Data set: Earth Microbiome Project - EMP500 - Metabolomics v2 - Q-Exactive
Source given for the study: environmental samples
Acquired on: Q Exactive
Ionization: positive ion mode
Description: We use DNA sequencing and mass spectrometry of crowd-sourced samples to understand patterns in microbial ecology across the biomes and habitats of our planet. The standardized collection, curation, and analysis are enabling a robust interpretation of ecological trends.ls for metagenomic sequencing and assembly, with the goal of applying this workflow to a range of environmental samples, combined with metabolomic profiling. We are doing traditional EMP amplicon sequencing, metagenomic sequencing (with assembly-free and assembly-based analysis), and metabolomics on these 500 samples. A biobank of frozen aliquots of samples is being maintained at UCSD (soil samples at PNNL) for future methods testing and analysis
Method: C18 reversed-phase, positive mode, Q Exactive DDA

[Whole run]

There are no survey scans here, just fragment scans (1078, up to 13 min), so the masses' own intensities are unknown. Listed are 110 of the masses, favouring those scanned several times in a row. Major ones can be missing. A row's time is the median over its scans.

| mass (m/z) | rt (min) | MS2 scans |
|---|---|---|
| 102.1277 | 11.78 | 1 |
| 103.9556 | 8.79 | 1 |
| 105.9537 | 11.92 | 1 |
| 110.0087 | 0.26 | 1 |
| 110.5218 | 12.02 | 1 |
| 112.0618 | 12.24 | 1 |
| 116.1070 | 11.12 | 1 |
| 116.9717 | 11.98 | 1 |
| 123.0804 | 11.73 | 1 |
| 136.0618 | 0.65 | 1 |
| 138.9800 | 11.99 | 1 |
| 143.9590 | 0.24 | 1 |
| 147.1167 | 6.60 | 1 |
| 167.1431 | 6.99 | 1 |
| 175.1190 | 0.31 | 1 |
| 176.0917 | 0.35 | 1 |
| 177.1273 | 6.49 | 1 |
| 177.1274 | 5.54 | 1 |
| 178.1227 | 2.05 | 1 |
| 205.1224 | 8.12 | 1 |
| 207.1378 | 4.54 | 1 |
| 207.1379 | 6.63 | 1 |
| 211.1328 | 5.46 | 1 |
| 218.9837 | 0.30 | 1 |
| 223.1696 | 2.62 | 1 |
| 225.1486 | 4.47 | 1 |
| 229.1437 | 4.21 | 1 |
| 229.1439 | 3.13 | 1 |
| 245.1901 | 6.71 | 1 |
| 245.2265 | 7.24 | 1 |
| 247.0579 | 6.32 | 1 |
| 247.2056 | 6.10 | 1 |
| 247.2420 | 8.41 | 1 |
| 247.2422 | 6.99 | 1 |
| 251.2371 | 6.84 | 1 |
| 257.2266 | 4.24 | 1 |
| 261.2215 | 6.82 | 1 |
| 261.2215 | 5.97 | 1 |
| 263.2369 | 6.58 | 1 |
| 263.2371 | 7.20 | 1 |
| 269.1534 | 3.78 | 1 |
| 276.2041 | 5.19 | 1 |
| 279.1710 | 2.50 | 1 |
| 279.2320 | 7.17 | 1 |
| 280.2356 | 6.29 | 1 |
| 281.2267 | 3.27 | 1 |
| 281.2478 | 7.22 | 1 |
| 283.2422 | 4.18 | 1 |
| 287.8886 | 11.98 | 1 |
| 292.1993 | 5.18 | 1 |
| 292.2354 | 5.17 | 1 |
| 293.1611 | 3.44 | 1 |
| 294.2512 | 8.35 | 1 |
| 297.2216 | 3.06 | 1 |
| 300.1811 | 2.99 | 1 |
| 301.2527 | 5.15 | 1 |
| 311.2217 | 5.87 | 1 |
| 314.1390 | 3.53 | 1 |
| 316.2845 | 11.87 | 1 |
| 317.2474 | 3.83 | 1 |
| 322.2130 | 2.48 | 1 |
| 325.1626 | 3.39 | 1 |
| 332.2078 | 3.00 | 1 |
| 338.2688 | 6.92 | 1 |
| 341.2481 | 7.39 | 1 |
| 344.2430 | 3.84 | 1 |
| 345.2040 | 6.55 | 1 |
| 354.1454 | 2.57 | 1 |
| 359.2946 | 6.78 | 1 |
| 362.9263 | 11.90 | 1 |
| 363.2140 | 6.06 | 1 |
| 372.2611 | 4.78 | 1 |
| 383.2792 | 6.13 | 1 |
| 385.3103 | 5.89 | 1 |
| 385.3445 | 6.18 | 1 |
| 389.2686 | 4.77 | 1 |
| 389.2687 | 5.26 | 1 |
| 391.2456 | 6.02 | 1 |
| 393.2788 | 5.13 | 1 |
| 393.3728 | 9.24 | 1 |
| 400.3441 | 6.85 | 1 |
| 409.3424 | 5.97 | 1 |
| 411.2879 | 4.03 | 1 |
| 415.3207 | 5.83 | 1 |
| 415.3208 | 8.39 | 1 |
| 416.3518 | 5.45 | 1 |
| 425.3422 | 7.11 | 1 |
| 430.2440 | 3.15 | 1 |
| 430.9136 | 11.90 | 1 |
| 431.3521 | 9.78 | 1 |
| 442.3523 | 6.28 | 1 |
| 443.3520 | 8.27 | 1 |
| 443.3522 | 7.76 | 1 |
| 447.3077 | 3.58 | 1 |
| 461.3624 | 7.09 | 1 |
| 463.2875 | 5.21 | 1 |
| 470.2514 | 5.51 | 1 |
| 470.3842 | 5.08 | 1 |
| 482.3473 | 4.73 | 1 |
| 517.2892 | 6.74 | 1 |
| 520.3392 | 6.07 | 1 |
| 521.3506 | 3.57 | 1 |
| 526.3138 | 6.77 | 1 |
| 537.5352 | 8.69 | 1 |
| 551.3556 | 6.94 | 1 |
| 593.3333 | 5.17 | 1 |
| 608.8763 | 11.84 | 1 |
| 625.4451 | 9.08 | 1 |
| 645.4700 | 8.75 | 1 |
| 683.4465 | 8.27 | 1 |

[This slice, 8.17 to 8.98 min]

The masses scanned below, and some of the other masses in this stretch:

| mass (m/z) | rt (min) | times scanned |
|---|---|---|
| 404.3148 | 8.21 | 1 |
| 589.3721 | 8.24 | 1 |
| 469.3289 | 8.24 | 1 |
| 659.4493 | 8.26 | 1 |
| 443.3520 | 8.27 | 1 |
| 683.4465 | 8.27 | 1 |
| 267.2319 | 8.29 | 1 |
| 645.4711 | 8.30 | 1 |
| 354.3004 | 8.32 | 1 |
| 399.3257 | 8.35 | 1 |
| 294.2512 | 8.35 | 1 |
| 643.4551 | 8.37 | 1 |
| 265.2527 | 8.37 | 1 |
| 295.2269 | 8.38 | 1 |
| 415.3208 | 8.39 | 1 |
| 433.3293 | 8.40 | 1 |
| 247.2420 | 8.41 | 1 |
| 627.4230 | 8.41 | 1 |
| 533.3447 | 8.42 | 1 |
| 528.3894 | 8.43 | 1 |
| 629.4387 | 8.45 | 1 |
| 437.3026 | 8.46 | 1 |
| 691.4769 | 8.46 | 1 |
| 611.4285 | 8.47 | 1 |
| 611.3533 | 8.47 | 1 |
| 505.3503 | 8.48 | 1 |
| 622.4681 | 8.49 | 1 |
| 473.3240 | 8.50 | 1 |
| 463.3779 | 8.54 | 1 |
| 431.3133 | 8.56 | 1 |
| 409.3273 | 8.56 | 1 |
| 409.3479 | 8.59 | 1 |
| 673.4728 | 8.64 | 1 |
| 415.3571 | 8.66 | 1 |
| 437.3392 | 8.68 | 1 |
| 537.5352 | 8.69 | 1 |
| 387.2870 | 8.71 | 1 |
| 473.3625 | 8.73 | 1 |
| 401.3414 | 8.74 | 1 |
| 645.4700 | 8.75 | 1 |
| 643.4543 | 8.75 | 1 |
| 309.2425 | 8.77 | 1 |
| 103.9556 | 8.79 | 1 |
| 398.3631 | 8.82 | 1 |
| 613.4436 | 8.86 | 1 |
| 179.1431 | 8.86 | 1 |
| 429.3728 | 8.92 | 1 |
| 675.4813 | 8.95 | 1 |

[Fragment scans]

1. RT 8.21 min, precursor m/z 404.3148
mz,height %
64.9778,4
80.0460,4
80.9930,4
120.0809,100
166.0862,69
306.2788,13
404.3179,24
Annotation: Tentatively Phe-C16:0, CCCCCCCCCCCCCCCC(=O)NC(Cc1ccccc1)C(=O)O or a related isomer (C25H41NO3, [M+H]+). Estimated probability 0.50.
Peaks: 120.0809 = C8H10N+ | 166.0862 = C9H12NO2+ | 306.2788 = C20H36NO+ | 404.3179 = C25H42NO3+ precursor

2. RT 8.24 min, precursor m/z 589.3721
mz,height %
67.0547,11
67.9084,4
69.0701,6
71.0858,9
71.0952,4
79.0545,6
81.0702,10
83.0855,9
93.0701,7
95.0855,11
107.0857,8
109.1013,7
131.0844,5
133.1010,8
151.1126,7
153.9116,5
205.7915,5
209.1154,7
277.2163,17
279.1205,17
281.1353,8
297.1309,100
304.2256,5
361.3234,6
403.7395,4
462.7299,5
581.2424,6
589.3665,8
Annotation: Tentative composition C32H54NaO8+. Another ion of the same compound would help confirm this. Estimated probability 0.57.
Peaks: 67.0547 = C5H7+ | 69.0701 = C5H9+ | 71.0858 = C5H11+ | 79.0545 = C6H7+ | 81.0702 = C6H9+ | 83.0855 = C6H11+ | 93.0701 = C7H9+ | 95.0855 = C7H11+ | 107.0857 = C8H11+ | 109.1013 = C8H13+ | 151.1126 = C10H15O+ | 209.1154 = C10H18NaO3+ | 277.2163 = C18H29O2+ | 279.1205 = C13H20NaO5+ | 281.1353 = C13H22NaO5+ | 297.1309 = C13H22NaO6+ | 589.3665 = C32H54NaO8+ precursor

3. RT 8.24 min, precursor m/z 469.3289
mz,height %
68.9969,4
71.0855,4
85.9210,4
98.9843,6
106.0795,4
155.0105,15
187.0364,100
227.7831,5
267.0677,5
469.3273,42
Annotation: Tentative composition C28H46NaO4+. Another ion of the same compound would help confirm this. Estimated probability 0.87.
Peaks: 68.9969 = C3HO2+ | 71.0855 = C5H11+ | 187.0364 = C9H8NaO3+ | 469.3273 = C28H46NaO4+ precursor

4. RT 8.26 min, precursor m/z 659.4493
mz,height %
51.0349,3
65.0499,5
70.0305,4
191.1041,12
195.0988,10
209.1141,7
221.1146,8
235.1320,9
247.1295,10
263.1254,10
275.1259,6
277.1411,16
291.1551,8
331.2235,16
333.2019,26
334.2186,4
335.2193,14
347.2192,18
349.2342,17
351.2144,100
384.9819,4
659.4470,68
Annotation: No annotation.

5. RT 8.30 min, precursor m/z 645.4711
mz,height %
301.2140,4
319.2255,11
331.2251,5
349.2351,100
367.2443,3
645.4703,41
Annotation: Tentatively CCCCCCCCC(O)C1CCC(C2CCC(C(O)CCCCCCCCCC(O)CCCCC3=CC(C)OC3=O)O2)O1 or a related isomer (C37H66O7, [M+Na]+). This scan alone may not settle the call. Estimated probability 0.51.
Peaks: 301.2140 = C18H30NaO2+ | 331.2251 = C19H32NaO3+ | 349.2351 = C19H34NaO4+ | 645.4703 = C37H66NaO7+ precursor

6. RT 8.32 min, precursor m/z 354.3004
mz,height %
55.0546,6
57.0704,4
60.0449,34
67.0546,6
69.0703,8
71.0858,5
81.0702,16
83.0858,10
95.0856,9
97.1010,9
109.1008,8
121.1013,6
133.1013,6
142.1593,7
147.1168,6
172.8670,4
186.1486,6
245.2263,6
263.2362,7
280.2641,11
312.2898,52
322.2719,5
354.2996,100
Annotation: Ion C21H40NO3+, likely [M+H]+ of C21H39NO3; structure open. Estimated probability 0.76. Class: Fatty Acyls.
Chance of each structure: methyl 10-acetamido-9-hydroxyoctadecanoate, CCCCCCCCC(NC(C)=O)C(O)CCCCCCCC(=O)OC as [M+H-H2O]+ 18% | CCCCCCCCC1N=C(C)OC1CCCCCCCC(=O)OC as [M+H]+ 8% | methyl 8-[(2S,3R)-1-acetyl-3-octylaziridin-2-yl]octanoate, CCCCCCCCC1C(CCCCCCCC(=O)OC)N1C(C)=O as [M+H]+ 7% | CCCCCCCCC1OC(C)=NC1CCCCCCCC(=O)OC as [M+H]+ 6% | other 61%
Peaks: 55.0546 = C4H7+ | 57.0704 = C4H9+ | 60.0449 = C2H6NO+ | 67.0546 = C5H7+ | 69.0703 = C5H9+ | 71.0858 = C5H11+ | 81.0702 = C6H9+ | 83.0858 = C6H11+ | 95.0856 = C7H11+ | 97.1010 = C7H13+ | 109.1008 = C8H13+ | 142.1593 = C9H20N+ | 147.1168 = C11H15+ | 186.1486 = C10H20NO2+ | 245.2263 = C18H29+ | 263.2362 = C18H31O+ | 280.2641 = C18H34NO+ | 312.2898 = C19H38NO2+ | 354.2996 = C21H40NO3+ precursor

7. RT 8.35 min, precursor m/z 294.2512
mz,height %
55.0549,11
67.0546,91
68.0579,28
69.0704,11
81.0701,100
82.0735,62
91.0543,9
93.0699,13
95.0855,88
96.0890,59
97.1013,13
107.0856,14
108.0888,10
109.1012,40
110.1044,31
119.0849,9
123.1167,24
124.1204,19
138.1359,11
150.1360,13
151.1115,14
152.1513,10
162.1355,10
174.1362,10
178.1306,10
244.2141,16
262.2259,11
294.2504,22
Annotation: Tentative composition C19H33O2+. What was isolated is the M+1 isotope of that ion. Estimated probability 0.85.

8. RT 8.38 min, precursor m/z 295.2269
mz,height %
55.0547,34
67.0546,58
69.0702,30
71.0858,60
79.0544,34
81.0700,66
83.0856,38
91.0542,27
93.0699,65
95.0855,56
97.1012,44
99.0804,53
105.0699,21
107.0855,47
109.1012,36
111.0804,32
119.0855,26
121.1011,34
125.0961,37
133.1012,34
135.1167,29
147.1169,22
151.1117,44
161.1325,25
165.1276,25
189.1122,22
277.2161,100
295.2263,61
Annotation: Tentatively the lipid FA 18:3;O (C18H30O3, [M+H]+). Estimated probability 0.54.
Peaks: 55.0547 = C4H7+ | 67.0546 = C5H7+ | 69.0702 = C5H9+ | 71.0858 = C5H11+ | 79.0544 = C6H7+ | 81.0700 = C6H9+ | 83.0856 = C6H11+ | 91.0542 = C7H7+ | 93.0699 = C7H9+ | 95.0855 = C7H11+ | 97.1012 = C7H13+ | 99.0804 = C6H11O+ | 105.0699 = C8H9+ | 107.0855 = C8H11+ | 109.1012 = C8H13+ | 111.0804 = C7H11O+ | 119.0855 = C9H11+ | 125.0961 = C8H13O+ | 147.1169 = C11H15+ | 151.1117 = C10H15O+ | 161.1325 = C12H17+ | 165.1276 = C11H17O+ | 277.2161 = C18H29O2+ | 295.2263 = C18H31O3+ precursor

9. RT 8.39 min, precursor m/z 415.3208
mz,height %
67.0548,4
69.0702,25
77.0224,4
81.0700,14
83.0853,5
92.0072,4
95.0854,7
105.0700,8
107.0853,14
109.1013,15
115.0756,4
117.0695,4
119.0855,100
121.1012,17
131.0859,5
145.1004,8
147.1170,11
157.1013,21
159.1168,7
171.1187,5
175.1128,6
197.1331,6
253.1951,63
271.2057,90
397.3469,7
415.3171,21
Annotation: [M+H]+ of C27H42O3; probably diosgenin, CC1CCC2(OC1)OC1CC3C4CC=C5CC(O)CCC5(C)C4CCC3(C)C1C2C or a near isomer. Estimated probability 0.75.
Chance of each structure for C27H42O3 [M+H]+: diosgenin, CC1CCC2(OC1)OC1CC3C4CC=C5CC(O)CCC5(C)C4CCC3(C)C1C2C 43% | CC1CCC2(OC1)OC1CC3C4CC(O)C5CC=CCC5(C)C4CCC3(C)C1C2C 7% | Pseudodiosgenin, CC1=C(CCC(C)CO)OC2CC3C4CC=C5CC(O)CCC5(C)C4CCC3(C)C12 4% | other 46%
Peaks: 67.0548 = C5H7+ | 69.0702 = C5H9+ | 81.0700 = C6H9+ | 83.0853 = C6H11+ | 95.0854 = C7H11+ | 105.0700 = C8H9+ | 107.0853 = C8H11+ | 109.1013 = C8H13+ | 115.0756 = C6H11O2+ | 117.0695 = C9H9+ | 119.0855 = C9H11+ | 131.0859 = C10H11+ | 145.1004 = C11H13+ | 147.1170 = C11H15+ | 157.1013 = C12H13+ | 159.1168 = C12H15+ | 197.1331 = C15H17+ | 253.1951 = C19H25+ | 271.2057 = C19H27O+ | 415.3171 = C27H43O3+ precursor

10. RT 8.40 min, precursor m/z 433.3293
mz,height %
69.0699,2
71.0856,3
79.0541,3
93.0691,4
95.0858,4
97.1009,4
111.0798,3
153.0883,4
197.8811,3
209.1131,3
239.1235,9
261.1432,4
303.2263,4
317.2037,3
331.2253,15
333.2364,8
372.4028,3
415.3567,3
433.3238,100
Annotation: By mass alone: 97.1009 C7H13+, 95.0858 C7H11+, 79.0541 C6H7+, 71.0856 C5H11+, 69.0699 C5H9+.

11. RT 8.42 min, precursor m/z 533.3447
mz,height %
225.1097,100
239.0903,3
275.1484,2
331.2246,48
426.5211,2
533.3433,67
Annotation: Tentative composition C29H50NaO7+. Estimated probability 0.72.
Peaks: 225.1097 = C10H18NaO4+ | 331.2246 = C19H32NaO3+ | 533.3433 = C29H50NaO7+ precursor

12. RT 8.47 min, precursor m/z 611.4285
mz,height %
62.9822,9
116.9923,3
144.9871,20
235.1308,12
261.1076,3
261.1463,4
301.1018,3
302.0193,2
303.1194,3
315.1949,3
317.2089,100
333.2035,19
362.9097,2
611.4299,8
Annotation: Tentative composition C36H60NaO6+. Estimated probability 0.76.
Peaks: 235.1308 = C12H20NaO3+ | 261.1463 = C14H22NaO3+ | 317.2089 = C18H30NaO3+ | 333.2035 = C18H30NaO4+ | 611.4299 = C36H60NaO6+ precursor

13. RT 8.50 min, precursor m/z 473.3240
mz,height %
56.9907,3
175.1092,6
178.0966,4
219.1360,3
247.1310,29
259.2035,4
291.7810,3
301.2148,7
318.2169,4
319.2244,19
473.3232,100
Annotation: Ranked ion formulas (unconfirmed): C27H46NaO5+ 0.11.

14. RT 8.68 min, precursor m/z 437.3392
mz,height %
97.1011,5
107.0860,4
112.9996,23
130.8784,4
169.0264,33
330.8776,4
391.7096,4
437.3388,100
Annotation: Ion C28H46NaO2+, likely [M+Na]+ of C28H46O2; structure open. Another ion of the same compound would help confirm this. Estimated probability 0.76.
Peaks: 97.1011 = C7H13+ | 107.0860 = C8H11+ | 169.0264 = C9H6NaO2+ | 437.3388 = C28H46NaO2+ precursor

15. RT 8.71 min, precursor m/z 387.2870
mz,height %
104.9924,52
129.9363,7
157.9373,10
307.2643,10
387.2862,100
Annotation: Tentative composition C23H40NaO3+. Another ion of the same compound would help confirm this.

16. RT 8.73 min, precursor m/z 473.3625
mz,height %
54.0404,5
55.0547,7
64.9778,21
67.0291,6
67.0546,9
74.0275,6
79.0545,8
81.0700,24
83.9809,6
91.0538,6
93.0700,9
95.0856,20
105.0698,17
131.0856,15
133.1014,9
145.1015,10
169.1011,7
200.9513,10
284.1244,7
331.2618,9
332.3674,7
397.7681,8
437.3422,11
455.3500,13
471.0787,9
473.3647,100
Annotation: Composition C30H49O4+; not identified further. Estimated probability 0.99.
Peaks: 55.0547 = C4H7+ | 67.0546 = C5H7+ | 79.0545 = C6H7+ | 81.0700 = C6H9+ | 91.0538 = C7H7+ | 93.0700 = C7H9+ | 95.0856 = C7H11+ | 105.0698 = C8H9+ | 131.0856 = C10H11+ | 145.1015 = C11H13+ | 169.1011 = C13H13+ | 437.3422 = C30H45O2+ | 473.3647 = C30H49O4+ precursor

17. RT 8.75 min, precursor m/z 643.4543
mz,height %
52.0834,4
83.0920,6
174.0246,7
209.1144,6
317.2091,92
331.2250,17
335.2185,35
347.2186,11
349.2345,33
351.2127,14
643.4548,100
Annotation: Tentative composition C37H64NaO7+. Another ion of the same compound would help confirm this. Estimated probability 0.50.
Peaks: 209.1144 = C10H18NaO3+ | 317.2091 = C18H30NaO3+ | 331.2250 = C19H32NaO3+ | 335.2185 = C18H32NaO4+ | 347.2186 = C19H32NaO4+ | 349.2345 = C19H34NaO4+ | 643.4548 = C37H64NaO7+ precursor

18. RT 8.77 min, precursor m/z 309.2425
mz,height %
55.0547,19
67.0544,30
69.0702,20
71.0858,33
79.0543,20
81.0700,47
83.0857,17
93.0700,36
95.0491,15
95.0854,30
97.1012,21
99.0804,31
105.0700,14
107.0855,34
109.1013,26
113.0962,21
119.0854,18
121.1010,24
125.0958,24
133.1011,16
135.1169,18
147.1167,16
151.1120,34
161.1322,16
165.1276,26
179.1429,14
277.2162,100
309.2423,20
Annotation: Level 3: related to FA 18:3;O, with +CH2 (+14.0157 Da). Formula C19H32O3, [M+H]+. Probably one more CH2 (methylated form or homolog); the site is not known. The formula is firmer than the structure.
Peaks: 55.0547 = C4H7+ | 67.0544 = C5H7+ | 69.0702 = C5H9+ | 71.0858 = C5H11+ | 79.0543 = C6H7+ | 81.0700 = C6H9+ | 83.0857 = C6H11+ | 93.0700 = C7H9+ | 95.0491 = C6H7O+ | 95.0854 = C7H11+ | 97.1012 = C7H13+ | 99.0804 = C6H11O+ | 105.0700 = C8H9+ | 107.0855 = C8H11+ | 109.1013 = C8H13+ | 113.0962 = C7H13O+ | 119.0854 = C9H11+ | 125.0958 = C8H13O+ | 147.1167 = C11H15+ | 151.1120 = C10H15O+ | 161.1322 = C12H17+ | 165.1276 = C11H17O+ | 179.1429 = C12H19O+ | 277.2162 = C18H29O2+ | 309.2423 = C19H33O3+ precursor

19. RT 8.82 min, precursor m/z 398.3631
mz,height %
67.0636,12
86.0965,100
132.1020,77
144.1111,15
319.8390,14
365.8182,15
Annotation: [M+H]+ of C24H47NO3; probably 4-methyl-2-(octadecanoylamino)pentanoic acid, CCCCCCCCCCCCCCCCCC(=O)NC(CC(C)C)C(=O)O or a near isomer. Estimated probability 0.72.
Chance of each structure for C24H47NO3 [M+H]+: 4-methyl-2-(octadecanoylamino)pentanoic acid, CCCCCCCCCCCCCCCCCC(=O)NC(CC(C)C)C(=O)O 43% | 2-(octadecanoylamino)hexanoic acid, CCCCCCCCCCCCCCCCCC(=O)NC(CCCC)C(=O)O 16% | other 41%
Peaks: 86.0965 = C5H12N+ | 132.1020 = C6H14NO2+

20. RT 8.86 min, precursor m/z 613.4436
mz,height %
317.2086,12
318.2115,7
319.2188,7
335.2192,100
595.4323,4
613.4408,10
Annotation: Ion C36H62NaO6+, likely [M+Na]+ of C36H62O6; structure open. This scan alone may not settle the call. Estimated probability 0.89.
Peaks: 317.2086 = C18H30NaO3+ | 335.2192 = C18H32NaO4+ | 595.4323 = C36H60NaO5+ | 613.4408 = C36H62NaO6+ precursor

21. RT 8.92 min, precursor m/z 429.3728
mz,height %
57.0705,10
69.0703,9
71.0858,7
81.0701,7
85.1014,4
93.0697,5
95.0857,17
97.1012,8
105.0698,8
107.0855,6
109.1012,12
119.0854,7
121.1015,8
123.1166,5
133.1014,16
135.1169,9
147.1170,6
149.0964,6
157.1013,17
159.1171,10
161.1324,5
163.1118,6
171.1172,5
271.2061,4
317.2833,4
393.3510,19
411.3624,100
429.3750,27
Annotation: Ion C29H49O2+, likely [M+H]+ of C29H48O2; structure open. Estimated probability 0.74.
Chance of each structure for C29H48O2 [M+H]+: 6alpha-hydroxystigmast-4-en-3-one, CCC(CCC(C)C1CCC2C3CC(O)C4=CC(=O)CCC4(C)C3CCC12C)C(C)C 6% | CCC(CCC(C)C1CCC2C3C(=O)C=C4CC(O)CCC4(C)C3CCC12C)C(C)C 6% | other 88%
Peaks: 57.0705 = C4H9+ | 69.0703 = C5H9+ | 71.0858 = C5H11+ | 81.0701 = C6H9+ | 93.0697 = C7H9+ | 95.0857 = C7H11+ | 97.1012 = C7H13+ | 105.0698 = C8H9+ | 107.0855 = C8H11+ | 109.1012 = C8H13+ | 119.0854 = C9H11+ | 123.1166 = C9H15+ | 147.1170 = C11H15+ | 149.0964 = C10H13O+ | 157.1013 = C12H13+ | 159.1171 = C12H15+ | 161.1324 = C12H17+ | 163.1118 = C11H15O+ | 171.1172 = C13H15+ | 271.2061 = C19H27O+ | 317.2833 = C22H37O+ | 393.3510 = C29H45+ | 411.3624 = C29H47O+ | 429.3750 = C29H49O2+ precursor

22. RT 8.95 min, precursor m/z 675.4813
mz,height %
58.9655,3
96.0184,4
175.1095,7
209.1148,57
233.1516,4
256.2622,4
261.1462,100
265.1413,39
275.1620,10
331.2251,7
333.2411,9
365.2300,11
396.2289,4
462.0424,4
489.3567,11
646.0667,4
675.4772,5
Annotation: Tentative composition C38H68NaO8+. Estimated probability 0.67.
Peaks: 175.1095 = C10H16NaO+ | 209.1148 = C10H18NaO3+ | 233.1516 = C13H22NaO2+ | 261.1462 = C14H22NaO3+ | 265.1413 = C13H22NaO4+ | 275.1620 = C15H24NaO3+ | 331.2251 = C19H32NaO3+ | 365.2300 = C19H34NaO5+ | 489.3567 = C30H49O5+ | 675.4772 = C38H68NaO8+ precursor

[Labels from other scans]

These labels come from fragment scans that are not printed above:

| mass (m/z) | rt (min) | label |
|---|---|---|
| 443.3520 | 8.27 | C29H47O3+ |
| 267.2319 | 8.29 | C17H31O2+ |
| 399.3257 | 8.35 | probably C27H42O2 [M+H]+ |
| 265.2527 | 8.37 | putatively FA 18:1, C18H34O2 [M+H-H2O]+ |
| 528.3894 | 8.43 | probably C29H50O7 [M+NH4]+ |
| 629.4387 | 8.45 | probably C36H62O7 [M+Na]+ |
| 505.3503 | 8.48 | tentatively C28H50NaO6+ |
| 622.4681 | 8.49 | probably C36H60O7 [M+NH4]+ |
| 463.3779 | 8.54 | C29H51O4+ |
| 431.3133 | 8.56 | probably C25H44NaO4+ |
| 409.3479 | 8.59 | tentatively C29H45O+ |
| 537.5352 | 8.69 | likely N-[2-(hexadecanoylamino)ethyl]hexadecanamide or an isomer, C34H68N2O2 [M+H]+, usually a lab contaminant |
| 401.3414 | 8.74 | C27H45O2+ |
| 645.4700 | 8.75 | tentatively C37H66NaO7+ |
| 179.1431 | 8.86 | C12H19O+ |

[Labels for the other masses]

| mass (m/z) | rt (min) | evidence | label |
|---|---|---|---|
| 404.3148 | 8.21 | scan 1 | tentatively Phe-C16:0 or an isomer, C25H41NO3 [M+H]+ |
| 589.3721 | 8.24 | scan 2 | tentatively C32H54NaO8+ |
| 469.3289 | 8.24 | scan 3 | tentatively C28H46NaO4+ |
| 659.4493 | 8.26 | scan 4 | unknown |
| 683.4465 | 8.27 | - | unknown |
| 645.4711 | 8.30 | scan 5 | tentatively CCCCCCCCC(O)C1CCC(C2CCC(C(O)CCCCCCCCCC(O)CCCCC3=CC(C)OC3=O)O2)O1 or an isomer, C37H66O7 [M+Na]+ |
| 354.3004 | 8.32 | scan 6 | probably C21H39NO3 [M+H]+ |
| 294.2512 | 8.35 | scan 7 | perhaps an isotope peak of C19H33O2+ |
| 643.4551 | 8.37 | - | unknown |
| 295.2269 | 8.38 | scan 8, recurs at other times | tentatively FA 18:3;O, C18H30O3 [M+H]+ (perhaps background, or a peak's tail) |
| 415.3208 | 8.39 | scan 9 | likely diosgenin or an isomer, C27H42O3 [M+H]+ |
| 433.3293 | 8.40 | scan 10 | unknown |
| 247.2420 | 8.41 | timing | probably [M+H-2H2O]+ of the molecule that gives 265.2527 (putatively FA 18:1) |
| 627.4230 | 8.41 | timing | probably [M+Na]+ of the molecule that gives 622.4681 (C36H60O7) |
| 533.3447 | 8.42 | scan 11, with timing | probably [M+Na]+ of the molecule that gives 528.3894 (C29H50O7) |
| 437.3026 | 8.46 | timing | probably [M+Na]+ of the molecule that gives 415.3208 (likely diosgenin or an isomer) |
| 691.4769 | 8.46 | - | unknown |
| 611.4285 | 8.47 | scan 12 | tentatively C36H60NaO6+ |
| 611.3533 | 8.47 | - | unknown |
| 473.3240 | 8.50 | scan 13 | unknown |
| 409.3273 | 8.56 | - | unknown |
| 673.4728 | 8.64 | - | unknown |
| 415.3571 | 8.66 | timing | probably [M+H]+ of the molecule that gives 437.3392 (C28H46O2) |
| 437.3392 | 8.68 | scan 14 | probably C28H46O2 [M+Na]+ |
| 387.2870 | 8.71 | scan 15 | tentatively C23H40NaO3+ |
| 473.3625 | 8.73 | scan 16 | C30H49O4+ |
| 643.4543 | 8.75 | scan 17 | tentatively C37H64NaO7+ |
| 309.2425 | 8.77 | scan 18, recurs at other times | probably C19H32O3 [M+H]+ (perhaps background, or a peak's tail) |
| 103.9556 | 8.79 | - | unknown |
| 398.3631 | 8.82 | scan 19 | likely 4-methyl-2-(octadecanoylamino)pentanoic acid or an isomer, C24H47NO3 [M+H]+ |
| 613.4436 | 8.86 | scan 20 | probably C36H62O6 [M+Na]+ |
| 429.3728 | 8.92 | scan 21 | probably C29H48O2 [M+H]+ |
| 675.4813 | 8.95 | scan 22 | tentatively C38H68NaO8+ |

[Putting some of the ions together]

- At 8.37 min, 2 masses probably come from one molecule, putatively FA 18:1 (C18H34O2): 265.2527 [M+H-H2O]+ and 247.2420 [M+H-2H2O]+.
- At 8.39 min, 2 masses probably come from one molecule, likely diosgenin or an isomer (C27H42O3): 415.3208 [M+H]+ and 437.3026 [M+Na]+.
- At 8.43 min, 2 masses probably come from one molecule, C29H50O7: 528.3894 [M+NH4]+ and 533.3447 [M+Na]+.
- At 8.49 min, 2 masses probably come from one molecule, C36H60O7: 622.4681 [M+NH4]+ and 627.4230 [M+Na]+.
- At 8.68 min, 2 masses probably come from one molecule, C28H46O2: 437.3392 [M+Na]+ and 415.3571 [M+H]+.